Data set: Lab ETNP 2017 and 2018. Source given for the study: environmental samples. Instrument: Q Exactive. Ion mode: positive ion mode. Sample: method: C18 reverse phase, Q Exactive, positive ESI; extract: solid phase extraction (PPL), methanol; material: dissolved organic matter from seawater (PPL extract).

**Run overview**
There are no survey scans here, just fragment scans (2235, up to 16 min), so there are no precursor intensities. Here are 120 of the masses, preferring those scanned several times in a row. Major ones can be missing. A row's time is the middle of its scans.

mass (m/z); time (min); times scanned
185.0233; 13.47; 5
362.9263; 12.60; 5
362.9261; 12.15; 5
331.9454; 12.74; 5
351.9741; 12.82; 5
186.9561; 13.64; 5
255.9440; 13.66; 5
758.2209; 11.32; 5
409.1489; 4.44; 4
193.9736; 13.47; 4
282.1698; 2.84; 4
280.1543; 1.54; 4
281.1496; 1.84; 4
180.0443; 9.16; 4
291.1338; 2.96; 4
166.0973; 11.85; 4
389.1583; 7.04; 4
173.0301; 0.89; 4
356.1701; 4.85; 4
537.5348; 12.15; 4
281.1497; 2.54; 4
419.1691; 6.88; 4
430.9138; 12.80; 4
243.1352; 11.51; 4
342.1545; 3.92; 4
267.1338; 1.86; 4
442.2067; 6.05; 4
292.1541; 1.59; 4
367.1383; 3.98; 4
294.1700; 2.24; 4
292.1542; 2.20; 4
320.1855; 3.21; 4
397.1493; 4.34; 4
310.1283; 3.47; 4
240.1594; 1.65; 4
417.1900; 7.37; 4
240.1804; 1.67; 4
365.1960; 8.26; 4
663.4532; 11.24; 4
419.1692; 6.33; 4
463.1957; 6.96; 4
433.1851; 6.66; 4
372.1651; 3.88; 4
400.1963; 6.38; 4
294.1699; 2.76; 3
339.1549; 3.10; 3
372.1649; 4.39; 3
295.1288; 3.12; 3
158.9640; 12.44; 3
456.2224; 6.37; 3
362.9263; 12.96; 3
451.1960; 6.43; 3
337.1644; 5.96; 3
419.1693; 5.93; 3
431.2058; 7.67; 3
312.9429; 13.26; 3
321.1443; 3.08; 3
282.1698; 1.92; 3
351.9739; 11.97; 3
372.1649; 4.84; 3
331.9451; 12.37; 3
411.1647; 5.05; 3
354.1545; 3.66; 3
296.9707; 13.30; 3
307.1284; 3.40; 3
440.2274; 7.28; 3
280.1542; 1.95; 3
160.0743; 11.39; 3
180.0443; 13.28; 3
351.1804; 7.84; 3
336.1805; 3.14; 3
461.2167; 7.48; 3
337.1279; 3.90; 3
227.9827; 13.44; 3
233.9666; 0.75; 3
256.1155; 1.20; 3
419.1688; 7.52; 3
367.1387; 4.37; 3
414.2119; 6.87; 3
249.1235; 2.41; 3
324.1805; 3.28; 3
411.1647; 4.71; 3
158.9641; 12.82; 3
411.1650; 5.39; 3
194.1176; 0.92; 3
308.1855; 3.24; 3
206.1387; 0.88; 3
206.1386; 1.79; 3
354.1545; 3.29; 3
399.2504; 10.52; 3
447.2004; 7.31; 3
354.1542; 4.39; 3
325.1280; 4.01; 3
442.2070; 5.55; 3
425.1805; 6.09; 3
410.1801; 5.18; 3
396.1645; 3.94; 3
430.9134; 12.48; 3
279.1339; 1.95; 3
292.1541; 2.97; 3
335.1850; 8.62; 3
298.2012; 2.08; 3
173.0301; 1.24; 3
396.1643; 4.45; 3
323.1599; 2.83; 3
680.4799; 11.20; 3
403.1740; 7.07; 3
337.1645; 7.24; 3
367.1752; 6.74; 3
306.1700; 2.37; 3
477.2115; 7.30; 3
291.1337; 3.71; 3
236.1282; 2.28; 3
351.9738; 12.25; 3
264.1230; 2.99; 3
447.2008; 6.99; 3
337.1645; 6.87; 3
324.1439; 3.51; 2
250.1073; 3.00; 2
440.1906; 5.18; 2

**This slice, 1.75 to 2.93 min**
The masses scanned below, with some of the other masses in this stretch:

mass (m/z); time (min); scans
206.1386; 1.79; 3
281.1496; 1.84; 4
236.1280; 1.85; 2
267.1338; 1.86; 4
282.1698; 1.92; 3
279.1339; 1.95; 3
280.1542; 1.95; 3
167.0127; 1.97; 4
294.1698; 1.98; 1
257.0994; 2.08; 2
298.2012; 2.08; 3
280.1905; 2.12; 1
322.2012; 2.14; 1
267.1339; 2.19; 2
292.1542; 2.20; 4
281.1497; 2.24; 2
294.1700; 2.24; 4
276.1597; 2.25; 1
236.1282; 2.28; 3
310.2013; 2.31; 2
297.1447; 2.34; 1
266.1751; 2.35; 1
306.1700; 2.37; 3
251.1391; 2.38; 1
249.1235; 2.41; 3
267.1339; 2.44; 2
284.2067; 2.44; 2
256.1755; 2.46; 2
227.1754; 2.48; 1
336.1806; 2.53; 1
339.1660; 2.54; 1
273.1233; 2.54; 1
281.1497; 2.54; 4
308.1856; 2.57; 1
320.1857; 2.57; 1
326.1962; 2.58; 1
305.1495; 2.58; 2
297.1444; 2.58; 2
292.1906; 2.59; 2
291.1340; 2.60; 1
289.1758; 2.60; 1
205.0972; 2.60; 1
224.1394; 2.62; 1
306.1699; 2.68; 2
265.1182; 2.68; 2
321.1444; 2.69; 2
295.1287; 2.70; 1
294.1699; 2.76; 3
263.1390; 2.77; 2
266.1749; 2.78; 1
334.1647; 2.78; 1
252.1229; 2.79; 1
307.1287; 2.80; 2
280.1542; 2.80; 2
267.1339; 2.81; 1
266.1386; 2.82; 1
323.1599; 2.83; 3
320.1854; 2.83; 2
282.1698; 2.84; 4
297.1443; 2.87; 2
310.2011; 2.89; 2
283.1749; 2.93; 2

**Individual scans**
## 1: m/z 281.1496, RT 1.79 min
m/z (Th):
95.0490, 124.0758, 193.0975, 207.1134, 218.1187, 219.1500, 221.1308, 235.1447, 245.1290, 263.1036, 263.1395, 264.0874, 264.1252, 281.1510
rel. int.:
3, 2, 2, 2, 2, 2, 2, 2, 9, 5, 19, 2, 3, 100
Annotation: Composition C14H21N2O4+; not identified further. This scan alone may not settle the call.
Assigned peaks: 95.0490: C6H7O+; 124.0758: C7H10NO+; 193.0975: C10H13N2O2+ (C4H8O2 lost); 207.1134: C11H15N2O2+ (C3H6O2 lost); 219.1500: C13H19N2O+ (CH2O3 lost); 235.1447: C13H19N2O2+ (CH2O2 lost); 245.1290: C14H17N2O2+ (2 H2O lost); 263.1395: C14H19N2O3+ (H2O lost); 281.1510: precursor

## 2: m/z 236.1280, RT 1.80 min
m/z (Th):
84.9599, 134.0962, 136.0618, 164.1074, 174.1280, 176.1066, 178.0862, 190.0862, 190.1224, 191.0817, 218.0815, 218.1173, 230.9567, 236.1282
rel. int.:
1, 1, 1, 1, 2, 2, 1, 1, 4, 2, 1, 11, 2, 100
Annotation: Ion C13H18NO3+, likely [M+H]+ of C13H17NO3; structure open.
Assigned peaks: 134.0962: C9H12N+; 164.1074: C10H14NO+ (C3H4O2 lost); 174.1280: C12H16N+ (CH2O3 lost); 176.1066: C11H14NO+ (C2H4O2 lost); 178.0862: C10H12NO2+ (C3H6O lost); 190.0862: C11H12NO2+ (C2H6O lost); 190.1224: C12H16NO+ (CH2O2 lost); 218.1173: C13H16NO2+ (H2O lost); 236.1282: precursor
Structure candidates for C13H17NO3 [M+H]+, most likely first: Virosine B, O=C1C=C2CC3C(O)CC2(O1)C1CCCCN31: 0.19; O=C1C=C2CC(O)C3CC2(O1)C1CCCCN31: 0.08; CC1=CC2(CCCCN3C(=O)CCC32)OC1=O: 0.07; O=C1C=C2C(O)CC3CC2(O1)C1CCCCN31: 0.06; something else: 0.60

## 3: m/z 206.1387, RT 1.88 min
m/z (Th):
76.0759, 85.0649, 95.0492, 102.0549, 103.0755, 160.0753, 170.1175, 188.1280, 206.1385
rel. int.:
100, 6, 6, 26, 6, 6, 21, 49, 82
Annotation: C9H19NO4, seen as [M+H]+. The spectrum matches Dexpanthenol, CC(C)(CO)C(O)C(=O)NCCCO (MSI level 2). Compound class: Fatty Acyls.
Assigned peaks: 76.0759: C3H10NO+; 85.0649: C5H9O+; 95.0492: C6H7O+; 102.0549: C4H8NO2+ from *C(=O)NCCCO; 103.0755: C5H11O2+ from *C(O)C(C)(C)CO; 170.1175: C9H16NO2+ (2 H2O lost); 188.1280: C9H18NO3+ (H2O lost); 206.1385: precursor

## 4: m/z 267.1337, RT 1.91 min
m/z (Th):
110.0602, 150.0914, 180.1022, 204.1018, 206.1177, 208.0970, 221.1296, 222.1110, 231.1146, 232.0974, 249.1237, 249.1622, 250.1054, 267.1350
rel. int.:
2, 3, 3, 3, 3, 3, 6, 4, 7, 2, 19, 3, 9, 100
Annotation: Composition C13H19N2O4+; not identified further.
Assigned peaks: 110.0602: C6H8NO+; 150.0914: C9H12NO+; 180.1022: C10H14NO2+ (C3H5NO2 lost); 204.1018: C12H14NO2+ (CH5NO2 lost); 206.1177: C12H16NO2+ (CH3NO2 lost); 208.0970: C11H14NO3+ (C2H5NO lost); 232.0974: C13H14NO3+ (H2O + NH3 lost); 249.1237: C13H17N2O3+ (H2O lost); 267.1350: precursor

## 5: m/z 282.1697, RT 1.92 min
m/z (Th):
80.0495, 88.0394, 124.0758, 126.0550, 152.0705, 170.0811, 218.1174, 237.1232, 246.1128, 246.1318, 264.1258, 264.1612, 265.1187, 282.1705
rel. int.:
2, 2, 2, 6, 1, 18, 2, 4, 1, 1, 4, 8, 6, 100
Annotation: Composition C15H24NO4+; not identified further.
Assigned peaks: 80.0495: C5H6N+; 88.0394: C3H6NO2+; 124.0758: C7H10NO+; 126.0550: C6H8NO2+; 152.0705: C8H10NO2+; 170.0811: C8H12NO3+; 218.1174: C13H16NO2+; 282.1705: precursor

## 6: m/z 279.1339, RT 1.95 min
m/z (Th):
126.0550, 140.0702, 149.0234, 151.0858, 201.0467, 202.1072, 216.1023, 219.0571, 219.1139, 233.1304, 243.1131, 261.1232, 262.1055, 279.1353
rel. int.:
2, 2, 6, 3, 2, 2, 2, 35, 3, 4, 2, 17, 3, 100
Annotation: Composition C14H19N2O4+; not identified further. This scan alone may not settle the call.

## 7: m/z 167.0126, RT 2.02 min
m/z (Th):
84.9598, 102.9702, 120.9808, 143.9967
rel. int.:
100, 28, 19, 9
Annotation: Reads as inorganic or metal-containing ion.

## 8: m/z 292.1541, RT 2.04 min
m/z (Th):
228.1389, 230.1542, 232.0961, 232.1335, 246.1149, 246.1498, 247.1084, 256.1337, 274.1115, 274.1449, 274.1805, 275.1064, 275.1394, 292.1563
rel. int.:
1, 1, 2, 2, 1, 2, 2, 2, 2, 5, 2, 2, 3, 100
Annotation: Neutral losses: H2O to 274.1449, 2 H2O to 256.1337, CH2O2 to 246.1498, C2H4O2 to 232.1335. Formula: undetermined. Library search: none.

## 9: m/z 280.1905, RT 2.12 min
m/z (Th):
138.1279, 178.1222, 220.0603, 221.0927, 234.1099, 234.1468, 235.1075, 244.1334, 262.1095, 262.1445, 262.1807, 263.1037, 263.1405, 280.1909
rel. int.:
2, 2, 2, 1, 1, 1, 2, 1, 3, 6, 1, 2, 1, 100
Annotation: Ion C16H26NO3+, likely [M+H]+ of C16H25NO3; structure open.

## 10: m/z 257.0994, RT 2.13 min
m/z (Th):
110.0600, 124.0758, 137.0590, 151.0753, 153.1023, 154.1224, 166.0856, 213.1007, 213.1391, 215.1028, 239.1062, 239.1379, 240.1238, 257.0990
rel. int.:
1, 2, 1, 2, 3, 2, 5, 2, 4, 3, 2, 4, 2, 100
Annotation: By mass alone: 153.1023 C8H13N2O+, 124.0758 C7H10NO+, 110.0600 C6H8NO+. Formula: undetermined. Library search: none.

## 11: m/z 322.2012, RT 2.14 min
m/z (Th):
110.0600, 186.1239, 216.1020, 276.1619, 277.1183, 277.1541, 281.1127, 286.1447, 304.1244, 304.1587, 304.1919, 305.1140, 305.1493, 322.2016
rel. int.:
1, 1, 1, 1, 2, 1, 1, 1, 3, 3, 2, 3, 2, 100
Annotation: Best ion formula, uncertain: C18H28NO4+.

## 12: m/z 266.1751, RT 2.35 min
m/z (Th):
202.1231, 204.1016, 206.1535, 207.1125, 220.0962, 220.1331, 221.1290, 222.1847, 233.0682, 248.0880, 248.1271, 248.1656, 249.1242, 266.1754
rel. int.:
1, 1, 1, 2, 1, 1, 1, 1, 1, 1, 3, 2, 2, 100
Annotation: Composition C15H24NO3+; not identified further.

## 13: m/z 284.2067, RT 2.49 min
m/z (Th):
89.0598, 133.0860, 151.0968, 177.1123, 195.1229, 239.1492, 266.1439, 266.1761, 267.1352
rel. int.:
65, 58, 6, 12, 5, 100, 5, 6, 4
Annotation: Tentatively 3,6,9,12,15-Pentaoxaheptadecan-1-ol, CCOCCOCCOCCOCCOCCO (C12H26O6, [M+NH4]+). Class: Organooxygen compounds.
Assigned peaks: 89.0598: C4H9O2+; 133.0860: C6H13O3+; 151.0968: C6H15O4+; 195.1229: C8H19O5+ (C4H11NO lost); 239.1492: C10H23O6+ (C2H7N lost)
Structure candidates for C12H26O6 [M+NH4]+, most likely first: 3,6,9,12,15-Pentaoxaheptadecan-1-ol, CCOCCOCCOCCOCCOCCO: 0.53; something else: 0.47

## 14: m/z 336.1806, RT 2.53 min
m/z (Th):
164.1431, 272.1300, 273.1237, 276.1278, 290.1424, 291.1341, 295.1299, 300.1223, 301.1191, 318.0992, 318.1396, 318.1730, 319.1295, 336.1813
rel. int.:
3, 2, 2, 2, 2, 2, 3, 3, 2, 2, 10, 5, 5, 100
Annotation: Best ion formula, uncertain: C18H26NO5+. This scan alone may not settle the call.

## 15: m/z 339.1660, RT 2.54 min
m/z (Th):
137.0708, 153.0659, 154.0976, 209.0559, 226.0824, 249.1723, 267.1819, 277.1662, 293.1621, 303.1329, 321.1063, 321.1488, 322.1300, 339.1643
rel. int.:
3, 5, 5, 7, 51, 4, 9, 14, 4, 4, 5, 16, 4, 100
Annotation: Best ion formula, uncertain: C15H23N4O5+.
Assigned peaks: 137.0708: C7H9N2O+; 153.0659: C7H9N2O2+; 154.0976: C7H12N3O+; 209.0559: C9H9N2O4+; 226.0824: C9H12N3O4+; 267.1819: C13H23N4O2+ (C2O3 lost); 277.1662: C14H21N4O2+ (CH2O3 lost); 339.1643: precursor

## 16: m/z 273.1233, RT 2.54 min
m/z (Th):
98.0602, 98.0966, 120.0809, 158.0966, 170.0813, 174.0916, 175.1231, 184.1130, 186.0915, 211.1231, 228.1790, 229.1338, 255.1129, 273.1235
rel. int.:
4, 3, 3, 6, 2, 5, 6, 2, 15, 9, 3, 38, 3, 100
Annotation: Composition C15H17N2O3+; not identified further.
Assigned peaks: 98.0602: C5H8NO+; 98.0966: C6H12N+; 120.0809: C8H10N+; 158.0966: C11H12N+; 170.0813: C8H12NO3+; 174.0916: C11H12NO+ (C4H5NO2 lost); 175.1231: C11H15N2+ (C4H2O3 lost); 184.1130: C13H14N+ (C2H3NO3 lost); 186.0915: C12H12NO+ (C3H5NO2 lost); 211.1231: C14H15N2+ (CH2O3 lost); 229.1338: C14H17N2O+ (CO2 lost); 255.1129: C15H15N2O2+ (H2O lost); 273.1235: precursor

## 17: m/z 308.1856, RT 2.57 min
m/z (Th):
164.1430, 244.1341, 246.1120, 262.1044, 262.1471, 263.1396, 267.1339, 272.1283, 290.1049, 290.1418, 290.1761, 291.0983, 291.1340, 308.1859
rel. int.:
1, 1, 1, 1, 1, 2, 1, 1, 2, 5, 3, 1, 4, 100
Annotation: Best ion formula, uncertain: C17H26NO4+.

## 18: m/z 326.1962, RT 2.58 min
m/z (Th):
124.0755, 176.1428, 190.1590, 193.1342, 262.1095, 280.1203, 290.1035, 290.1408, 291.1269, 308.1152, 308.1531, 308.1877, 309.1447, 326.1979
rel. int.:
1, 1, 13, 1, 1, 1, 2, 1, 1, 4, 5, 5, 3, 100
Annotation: Likely calcium adduct ion: CaC11H32N3O5+.

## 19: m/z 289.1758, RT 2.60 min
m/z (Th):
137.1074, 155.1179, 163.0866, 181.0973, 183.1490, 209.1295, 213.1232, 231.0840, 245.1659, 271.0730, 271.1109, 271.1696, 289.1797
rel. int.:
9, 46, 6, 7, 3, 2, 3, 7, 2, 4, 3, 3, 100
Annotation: By mass alone: 155.1179 C8H15N2O+, 137.1074 C8H13N2+. Formula: undetermined. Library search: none.

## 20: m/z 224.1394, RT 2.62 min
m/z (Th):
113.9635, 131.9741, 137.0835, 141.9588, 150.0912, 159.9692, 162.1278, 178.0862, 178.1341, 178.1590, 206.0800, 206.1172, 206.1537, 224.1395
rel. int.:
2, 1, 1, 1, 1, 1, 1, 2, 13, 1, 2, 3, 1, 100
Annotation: Best ion formula, uncertain: C11H18N3O2+. Another ion of the same compound would help confirm this.
Assigned peaks: 150.0912: C9H12NO+ (C2H6N2O lost); 178.0862: C10H12NO2+ (CH6N2 lost); 178.1341: C10H16N3+ (CH2O2 lost); 224.1395: precursor

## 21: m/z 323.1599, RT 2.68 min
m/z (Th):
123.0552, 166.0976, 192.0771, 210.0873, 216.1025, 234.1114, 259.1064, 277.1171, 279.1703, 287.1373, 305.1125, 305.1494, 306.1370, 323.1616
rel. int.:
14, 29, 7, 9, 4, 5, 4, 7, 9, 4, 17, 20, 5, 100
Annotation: Best ion formula, uncertain: C16H23N2O5+. This scan alone may not settle the call.

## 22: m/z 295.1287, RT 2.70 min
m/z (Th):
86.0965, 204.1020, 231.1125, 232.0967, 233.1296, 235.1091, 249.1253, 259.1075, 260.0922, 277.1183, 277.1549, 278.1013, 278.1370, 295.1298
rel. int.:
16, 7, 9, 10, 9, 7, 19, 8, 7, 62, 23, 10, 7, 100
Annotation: Ion C14H19N2O5+, likely [M+H]+ of C14H18N2O5; structure open.
Assigned peaks: 86.0965: C5H12N+; 204.1020: C12H14NO2+ (C2H5NO3 lost); 231.1125: C13H15N2O2+ (CH2O2 + H2O lost); 232.0967: C13H14NO3+ (CH5NO2 lost); 259.1075: C14H15N2O3+ (2 H2O lost); 260.0922: C14H14NO4+ (H2O + NH3 lost); 277.1183: C14H17N2O4+ (H2O lost); 295.1298: precursor

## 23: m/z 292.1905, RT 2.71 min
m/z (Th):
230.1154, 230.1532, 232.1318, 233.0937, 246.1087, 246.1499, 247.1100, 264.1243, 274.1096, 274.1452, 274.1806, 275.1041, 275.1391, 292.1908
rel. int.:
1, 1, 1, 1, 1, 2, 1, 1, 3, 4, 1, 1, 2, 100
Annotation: Best ion formula, uncertain: C17H26NO3+. This scan alone may not settle the call.

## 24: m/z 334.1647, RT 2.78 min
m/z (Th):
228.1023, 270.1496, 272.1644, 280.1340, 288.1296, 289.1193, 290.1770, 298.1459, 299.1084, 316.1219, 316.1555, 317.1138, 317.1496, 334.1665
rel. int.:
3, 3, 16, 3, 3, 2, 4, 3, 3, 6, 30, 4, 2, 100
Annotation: Best ion formula, uncertain: C18H24NO5+. This spectrum alone may not be enough to confirm it.

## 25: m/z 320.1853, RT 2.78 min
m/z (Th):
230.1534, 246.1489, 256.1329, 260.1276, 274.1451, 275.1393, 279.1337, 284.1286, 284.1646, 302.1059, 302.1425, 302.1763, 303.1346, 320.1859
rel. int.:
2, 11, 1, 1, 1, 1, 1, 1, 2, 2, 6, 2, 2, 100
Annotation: Composition C18H26NO4+; not identified further.

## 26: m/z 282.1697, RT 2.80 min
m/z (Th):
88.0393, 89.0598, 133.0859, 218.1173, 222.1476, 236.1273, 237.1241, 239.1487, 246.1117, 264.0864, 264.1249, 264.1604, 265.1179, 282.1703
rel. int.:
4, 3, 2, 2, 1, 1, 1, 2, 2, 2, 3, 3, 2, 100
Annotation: Ion C15H24NO4+, likely [M+H]+ of C15H23NO4; structure open.
Assigned peaks: 88.0393: C3H6NO2+; 218.1173: C13H16NO2+; 236.1273: C13H18NO3+ (C2H6O lost); 264.1604: C15H22NO3+ (H2O lost); 282.1703: precursor

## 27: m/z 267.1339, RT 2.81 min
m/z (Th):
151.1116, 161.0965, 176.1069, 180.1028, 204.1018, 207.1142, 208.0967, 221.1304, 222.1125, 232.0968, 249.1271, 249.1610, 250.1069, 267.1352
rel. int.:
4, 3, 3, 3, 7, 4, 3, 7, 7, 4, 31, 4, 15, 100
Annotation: Composition C13H19N2O4+; not identified further.

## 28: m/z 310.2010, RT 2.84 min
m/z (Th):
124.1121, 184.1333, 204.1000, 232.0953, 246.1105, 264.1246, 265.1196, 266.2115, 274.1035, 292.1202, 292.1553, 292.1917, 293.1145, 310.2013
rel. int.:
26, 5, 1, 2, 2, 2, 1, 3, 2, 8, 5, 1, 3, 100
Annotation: Ion C17H28NO4+, likely [M+H]+ of C17H27NO4; structure open.
Assigned peaks: 124.1121: C8H14N+; 184.1333: C10H18NO2+; 266.2115: C16H28NO2+ (CO2 lost); 292.1917: C17H26NO3+ (H2O lost); 310.2013: precursor

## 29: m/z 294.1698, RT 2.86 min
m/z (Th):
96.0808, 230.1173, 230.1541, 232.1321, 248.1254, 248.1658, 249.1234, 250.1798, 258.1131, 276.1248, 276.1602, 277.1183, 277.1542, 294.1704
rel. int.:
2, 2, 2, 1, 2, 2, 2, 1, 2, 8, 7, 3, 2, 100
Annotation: Composition C16H24NO4+; not identified further.
Assigned peaks: 96.0808: C6H10N+; 230.1173: C14H16NO2+; 230.1541: C15H20NO+ (CH2O2 + H2O lost); 250.1798: C15H24NO2+ (CO2 lost); 276.1602: C16H22NO3+ (H2O lost); 294.1704: precursor

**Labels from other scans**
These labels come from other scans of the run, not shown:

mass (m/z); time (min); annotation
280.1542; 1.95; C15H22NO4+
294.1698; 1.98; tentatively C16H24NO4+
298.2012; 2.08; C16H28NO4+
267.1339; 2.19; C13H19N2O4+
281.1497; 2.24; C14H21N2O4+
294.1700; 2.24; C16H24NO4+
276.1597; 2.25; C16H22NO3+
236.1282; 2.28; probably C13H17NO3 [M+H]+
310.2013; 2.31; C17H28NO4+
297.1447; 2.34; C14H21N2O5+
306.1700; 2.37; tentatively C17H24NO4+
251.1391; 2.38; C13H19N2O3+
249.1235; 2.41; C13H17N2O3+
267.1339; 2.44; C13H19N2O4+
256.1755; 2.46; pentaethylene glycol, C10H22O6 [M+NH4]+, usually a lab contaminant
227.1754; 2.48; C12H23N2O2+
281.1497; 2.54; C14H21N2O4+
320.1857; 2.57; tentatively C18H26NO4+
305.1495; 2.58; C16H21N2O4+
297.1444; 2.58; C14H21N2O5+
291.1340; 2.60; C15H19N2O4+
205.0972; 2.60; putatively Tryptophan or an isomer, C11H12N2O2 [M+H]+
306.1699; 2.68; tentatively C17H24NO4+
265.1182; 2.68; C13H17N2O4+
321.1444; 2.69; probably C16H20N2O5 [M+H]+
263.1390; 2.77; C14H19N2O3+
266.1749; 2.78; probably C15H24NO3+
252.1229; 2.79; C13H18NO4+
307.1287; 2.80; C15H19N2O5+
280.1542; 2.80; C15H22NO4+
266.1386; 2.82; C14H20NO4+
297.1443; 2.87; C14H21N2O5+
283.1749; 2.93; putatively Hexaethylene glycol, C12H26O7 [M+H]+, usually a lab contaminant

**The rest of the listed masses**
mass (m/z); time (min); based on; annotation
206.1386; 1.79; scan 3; putatively Dexpanthenol, C9H19NO4 [M+H]+
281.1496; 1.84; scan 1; probably C14H21N2O4+
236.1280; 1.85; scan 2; probably C13H17NO3 [M+H]+
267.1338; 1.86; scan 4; C13H19N2O4+
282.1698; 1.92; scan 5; C15H24NO4+
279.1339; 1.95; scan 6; probably C14H19N2O4+
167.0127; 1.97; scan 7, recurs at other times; probably an inorganic or metal-containing ion (perhaps background, or a peak's tail)
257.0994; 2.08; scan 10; not assigned
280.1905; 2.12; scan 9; probably C16H25NO3 [M+H]+
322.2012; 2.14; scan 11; tentatively C18H28NO4+
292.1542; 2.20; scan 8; not assigned
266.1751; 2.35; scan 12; probably C15H24NO3+
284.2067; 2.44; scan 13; tentatively 3,6,9,12,15-Pentaoxaheptadecan-1-ol, C12H26O6 [M+NH4]+, usually a lab contaminant
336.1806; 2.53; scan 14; tentatively C18H26NO5+
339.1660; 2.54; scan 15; tentatively C15H23N4O5+
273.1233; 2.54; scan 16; C15H17N2O3+
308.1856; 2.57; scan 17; tentatively C17H26NO4+
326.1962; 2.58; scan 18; probably a calcium adduct ion
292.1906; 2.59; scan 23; tentatively C17H26NO3+
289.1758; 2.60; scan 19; not assigned
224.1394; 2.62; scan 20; tentatively C11H18N3O2+
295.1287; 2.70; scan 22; probably C14H18N2O5 [M+H]+
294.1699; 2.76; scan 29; C16H24NO4+
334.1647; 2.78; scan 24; tentatively C18H24NO5+
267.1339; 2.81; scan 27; probably C13H19N2O4+
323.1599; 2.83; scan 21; tentatively C16H23N2O5+
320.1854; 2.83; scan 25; probably C18H26NO4+
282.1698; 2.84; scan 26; probably C15H23NO4 [M+H]+
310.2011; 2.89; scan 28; probably C17H27NO4 [M+H]+